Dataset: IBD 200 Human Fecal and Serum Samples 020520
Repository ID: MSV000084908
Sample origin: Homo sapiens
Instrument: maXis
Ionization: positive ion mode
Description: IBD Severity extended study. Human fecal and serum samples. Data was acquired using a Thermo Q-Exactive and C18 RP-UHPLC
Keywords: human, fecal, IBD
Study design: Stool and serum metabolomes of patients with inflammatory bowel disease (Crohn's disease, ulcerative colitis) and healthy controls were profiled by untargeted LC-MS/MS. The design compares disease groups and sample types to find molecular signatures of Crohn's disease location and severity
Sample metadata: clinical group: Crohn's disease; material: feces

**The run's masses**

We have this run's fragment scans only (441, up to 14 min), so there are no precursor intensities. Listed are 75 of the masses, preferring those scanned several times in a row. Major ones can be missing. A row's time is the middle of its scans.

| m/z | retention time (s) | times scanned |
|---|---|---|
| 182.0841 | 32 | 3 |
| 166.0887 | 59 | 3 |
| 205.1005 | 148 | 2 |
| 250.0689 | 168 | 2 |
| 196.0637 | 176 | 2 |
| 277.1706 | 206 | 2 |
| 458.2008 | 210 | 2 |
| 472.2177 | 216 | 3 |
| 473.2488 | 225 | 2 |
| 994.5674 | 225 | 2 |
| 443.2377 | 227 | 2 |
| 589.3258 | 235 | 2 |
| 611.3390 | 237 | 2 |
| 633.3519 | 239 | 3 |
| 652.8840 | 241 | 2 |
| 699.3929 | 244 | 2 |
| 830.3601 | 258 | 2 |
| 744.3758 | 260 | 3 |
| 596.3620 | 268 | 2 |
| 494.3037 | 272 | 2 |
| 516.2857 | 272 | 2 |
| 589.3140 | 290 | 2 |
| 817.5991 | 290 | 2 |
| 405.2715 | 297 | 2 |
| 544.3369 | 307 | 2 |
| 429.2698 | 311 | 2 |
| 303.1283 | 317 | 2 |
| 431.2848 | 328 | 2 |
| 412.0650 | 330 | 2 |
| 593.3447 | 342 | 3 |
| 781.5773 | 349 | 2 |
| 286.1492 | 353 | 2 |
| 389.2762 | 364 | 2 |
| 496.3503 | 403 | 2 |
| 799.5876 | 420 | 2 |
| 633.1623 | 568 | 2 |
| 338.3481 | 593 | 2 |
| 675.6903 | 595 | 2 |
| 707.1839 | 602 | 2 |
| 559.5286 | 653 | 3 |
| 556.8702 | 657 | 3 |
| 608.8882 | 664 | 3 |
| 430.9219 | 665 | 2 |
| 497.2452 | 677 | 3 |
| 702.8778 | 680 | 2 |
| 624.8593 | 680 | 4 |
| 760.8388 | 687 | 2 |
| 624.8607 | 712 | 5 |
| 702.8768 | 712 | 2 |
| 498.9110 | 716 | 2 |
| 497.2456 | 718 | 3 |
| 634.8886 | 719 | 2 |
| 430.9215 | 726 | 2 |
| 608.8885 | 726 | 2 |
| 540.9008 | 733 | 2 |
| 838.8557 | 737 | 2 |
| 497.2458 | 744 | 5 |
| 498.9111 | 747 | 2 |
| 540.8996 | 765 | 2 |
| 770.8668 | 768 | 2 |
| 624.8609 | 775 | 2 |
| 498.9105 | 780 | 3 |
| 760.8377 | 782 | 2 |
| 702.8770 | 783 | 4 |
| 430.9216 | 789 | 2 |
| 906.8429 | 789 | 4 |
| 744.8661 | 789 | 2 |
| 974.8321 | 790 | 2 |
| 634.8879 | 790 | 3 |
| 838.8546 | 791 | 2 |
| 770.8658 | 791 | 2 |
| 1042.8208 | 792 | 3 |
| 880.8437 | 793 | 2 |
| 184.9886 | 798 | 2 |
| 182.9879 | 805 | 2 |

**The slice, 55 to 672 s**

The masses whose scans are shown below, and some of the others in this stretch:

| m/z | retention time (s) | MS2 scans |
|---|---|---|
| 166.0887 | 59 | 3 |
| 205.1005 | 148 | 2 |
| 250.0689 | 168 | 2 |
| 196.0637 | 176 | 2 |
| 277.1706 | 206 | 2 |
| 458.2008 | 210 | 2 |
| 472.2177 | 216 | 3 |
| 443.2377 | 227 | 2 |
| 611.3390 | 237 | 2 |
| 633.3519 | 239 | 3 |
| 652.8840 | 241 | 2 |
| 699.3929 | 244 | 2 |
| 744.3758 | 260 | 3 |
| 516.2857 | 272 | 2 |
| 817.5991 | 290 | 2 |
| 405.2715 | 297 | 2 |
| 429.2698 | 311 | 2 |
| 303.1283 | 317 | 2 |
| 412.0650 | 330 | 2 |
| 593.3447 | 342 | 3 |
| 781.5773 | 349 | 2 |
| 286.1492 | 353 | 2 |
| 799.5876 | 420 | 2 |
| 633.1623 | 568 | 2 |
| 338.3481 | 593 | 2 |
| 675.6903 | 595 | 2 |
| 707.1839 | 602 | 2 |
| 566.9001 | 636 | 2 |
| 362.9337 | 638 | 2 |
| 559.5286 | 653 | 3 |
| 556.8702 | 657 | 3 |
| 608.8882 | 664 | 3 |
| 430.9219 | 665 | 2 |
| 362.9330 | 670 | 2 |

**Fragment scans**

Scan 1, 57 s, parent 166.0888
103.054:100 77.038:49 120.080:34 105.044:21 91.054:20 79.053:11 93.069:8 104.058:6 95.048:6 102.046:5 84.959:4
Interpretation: [M+H]+ of C9H11NO2, probably Phenylalanine, NC(Cc1ccccc1)C(=O)O. (p = 0.87).
Chance of each structure for C9H11NO2 [M+H]+:
Phenylalanine, NC(Cc1ccccc1)C(=O)O (87%)
none of these (13%)
Peak formulas, by exact mass:
m/z 77.038 C6H5+ phenyl
m/z 79.053 C6H7+ (*c1ccccc1)
m/z 91.054 C7H7+ benzyl/tropylium
m/z 93.069 C7H9+ (*Cc1ccccc1)
m/z 95.048 C6H7O+
m/z 103.054 C8H7+
m/z 120.080 C8H10N+ phenylalanine immonium

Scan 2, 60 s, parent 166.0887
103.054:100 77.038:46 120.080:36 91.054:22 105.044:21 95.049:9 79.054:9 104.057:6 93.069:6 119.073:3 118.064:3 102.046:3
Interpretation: [M+H]+ of C9H11NO2, probably Phenylalanine, NC(Cc1ccccc1)C(=O)O. (p = 0.87).
Chance of each structure for C9H11NO2 [M+H]+:
Phenylalanine, NC(Cc1ccccc1)C(=O)O (87%)
none of these (13%)
Peak formulas, by exact mass:
m/z 77.038 C6H5+ phenyl
m/z 79.054 C6H7+ (*c1ccccc1)
m/z 91.054 C7H7+ benzyl/tropylium
m/z 93.069 C7H9+ (*Cc1ccccc1)
m/z 95.049 C6H7O+
m/z 103.054 C8H7+
m/z 120.080 C8H10N+ phenylalanine immonium

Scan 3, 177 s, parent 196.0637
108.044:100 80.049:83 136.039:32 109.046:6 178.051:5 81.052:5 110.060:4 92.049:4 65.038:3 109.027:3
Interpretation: [M+H]+ of C9H9NO4, probably N-Acetyl Mesalazine, CC(=O)Nc1ccc(O)c(C(=O)O)c1. (p = 0.88). Likely class: Benzene and substituted derivatives.
Chance of each structure for C9H9NO4 [M+H]+:
N-Acetyl Mesalazine, CC(=O)Nc1ccc(O)c(C(=O)O)c1 (88%)
none of these (12%)
Peak formulas, by exact mass:
m/z 80.049 C5H6N+
m/z 108.044 C6H6NO+
m/z 110.060 C6H8NO+
m/z 136.039 C7H6NO2+
m/z 178.051 C9H8NO3+

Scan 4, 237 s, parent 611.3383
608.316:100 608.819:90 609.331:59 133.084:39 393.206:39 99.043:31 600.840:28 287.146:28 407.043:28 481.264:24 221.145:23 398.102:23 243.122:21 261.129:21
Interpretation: Tentative composition C33H47N4O7+. A better scan would help confirm this.

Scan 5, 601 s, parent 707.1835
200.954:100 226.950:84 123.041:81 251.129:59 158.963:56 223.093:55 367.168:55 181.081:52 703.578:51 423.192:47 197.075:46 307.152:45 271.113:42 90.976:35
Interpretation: Tentative composition C30H36NaO18+. This ion alone may not settle the call. (p = 0.88).
Peak formulas, by exact mass:
m/z 123.041 C5H8NaO2+
m/z 223.093 C10H16NaO4+
m/z 251.129 C14H19O4+

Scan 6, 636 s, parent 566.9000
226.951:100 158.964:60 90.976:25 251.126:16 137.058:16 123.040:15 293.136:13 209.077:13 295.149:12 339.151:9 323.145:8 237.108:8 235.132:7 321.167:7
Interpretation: Reads as inorganic or metal-containing ion. A better scan would help confirm this. (p = 0.50)

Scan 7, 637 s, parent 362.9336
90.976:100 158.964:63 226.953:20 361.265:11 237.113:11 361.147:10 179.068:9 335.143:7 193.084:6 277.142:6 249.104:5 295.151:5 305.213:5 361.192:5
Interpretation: Reads as inorganic or metal-containing ion. (p = 0.80)

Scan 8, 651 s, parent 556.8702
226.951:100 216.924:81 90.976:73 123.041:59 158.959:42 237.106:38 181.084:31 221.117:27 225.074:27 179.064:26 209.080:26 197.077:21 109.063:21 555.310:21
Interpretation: Reads as inorganic or metal-containing ion. A better scan would help confirm this. (p = 0.78)

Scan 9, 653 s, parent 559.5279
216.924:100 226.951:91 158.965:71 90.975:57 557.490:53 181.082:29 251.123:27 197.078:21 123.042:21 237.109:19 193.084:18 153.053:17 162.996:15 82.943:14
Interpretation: Reads as inorganic or metal-containing ion. (p = 0.80)

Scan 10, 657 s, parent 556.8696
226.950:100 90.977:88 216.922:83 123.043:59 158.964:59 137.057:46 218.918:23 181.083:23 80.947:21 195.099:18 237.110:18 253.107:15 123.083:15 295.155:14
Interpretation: Reads as inorganic or metal-containing ion. (p = 0.80)

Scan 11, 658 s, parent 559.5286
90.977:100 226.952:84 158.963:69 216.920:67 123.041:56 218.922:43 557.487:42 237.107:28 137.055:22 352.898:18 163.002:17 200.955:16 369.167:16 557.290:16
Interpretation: Reads as inorganic or metal-containing ion. A better scan would help confirm this. (p = 0.73)

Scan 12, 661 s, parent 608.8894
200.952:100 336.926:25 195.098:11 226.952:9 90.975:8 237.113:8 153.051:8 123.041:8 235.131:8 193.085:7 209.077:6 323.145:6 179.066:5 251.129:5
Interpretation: Reads as inorganic or metal-containing ion. A better scan would help confirm this. (p = 0.78)

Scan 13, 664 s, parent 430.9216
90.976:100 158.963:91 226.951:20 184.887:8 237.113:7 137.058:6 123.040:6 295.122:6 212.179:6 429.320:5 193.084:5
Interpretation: Reads as inorganic or metal-containing ion. (p = 0.80)

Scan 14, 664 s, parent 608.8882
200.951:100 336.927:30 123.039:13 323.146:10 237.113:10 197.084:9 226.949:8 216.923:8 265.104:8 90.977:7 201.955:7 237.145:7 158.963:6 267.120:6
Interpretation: Reads as inorganic or metal-containing ion. A better scan would help confirm this. (p = 0.78)

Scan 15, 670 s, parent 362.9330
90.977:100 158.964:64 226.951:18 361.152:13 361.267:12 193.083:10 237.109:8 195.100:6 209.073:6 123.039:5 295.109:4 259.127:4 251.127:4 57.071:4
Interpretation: Reads as inorganic or metal-containing ion. A better scan would help confirm this. (p = 0.72)

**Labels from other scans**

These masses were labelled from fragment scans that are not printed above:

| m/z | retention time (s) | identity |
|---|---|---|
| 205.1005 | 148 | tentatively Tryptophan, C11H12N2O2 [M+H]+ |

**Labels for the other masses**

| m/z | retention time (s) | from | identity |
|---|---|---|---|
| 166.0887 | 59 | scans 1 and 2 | likely Phenylalanine, C9H11NO2 [M+H]+ |
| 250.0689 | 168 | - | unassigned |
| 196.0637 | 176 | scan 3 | likely N-Acetyl Mesalazine, C9H9NO4 [M+H]+ |
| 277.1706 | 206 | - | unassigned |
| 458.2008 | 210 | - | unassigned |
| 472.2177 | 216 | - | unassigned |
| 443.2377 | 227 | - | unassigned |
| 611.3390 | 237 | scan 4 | tentatively C33H47N4O7+ |
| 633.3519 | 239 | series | probably a PEG-type polymer or detergent, in a series with steps of C2H4O |
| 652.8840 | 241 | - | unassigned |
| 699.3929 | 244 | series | probably a PEG-type polymer or detergent, in a series with steps of C2H4O |
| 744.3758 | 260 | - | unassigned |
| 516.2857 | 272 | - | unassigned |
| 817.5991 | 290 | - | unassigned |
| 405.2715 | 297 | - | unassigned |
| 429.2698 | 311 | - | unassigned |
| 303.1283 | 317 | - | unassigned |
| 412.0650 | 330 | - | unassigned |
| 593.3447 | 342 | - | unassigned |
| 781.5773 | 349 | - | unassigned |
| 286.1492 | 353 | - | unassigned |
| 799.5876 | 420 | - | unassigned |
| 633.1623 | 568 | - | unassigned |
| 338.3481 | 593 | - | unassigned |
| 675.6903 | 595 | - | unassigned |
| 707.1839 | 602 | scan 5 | tentatively C30H36NaO18+ |
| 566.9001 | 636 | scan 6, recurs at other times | probably an inorganic or metal-containing ion (perhaps background, or a peak's tail) |
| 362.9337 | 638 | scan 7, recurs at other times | probably an inorganic or metal-containing ion (perhaps background, or a peak's tail) |
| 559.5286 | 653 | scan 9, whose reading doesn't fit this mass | unassigned |
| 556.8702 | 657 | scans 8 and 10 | probably an inorganic or metal-containing ion |
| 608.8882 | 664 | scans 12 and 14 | probably an inorganic or metal-containing ion |
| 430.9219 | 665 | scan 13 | probably an inorganic or metal-containing ion |
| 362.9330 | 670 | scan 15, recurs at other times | probably an inorganic or metal-containing ion (perhaps background, or a peak's tail) |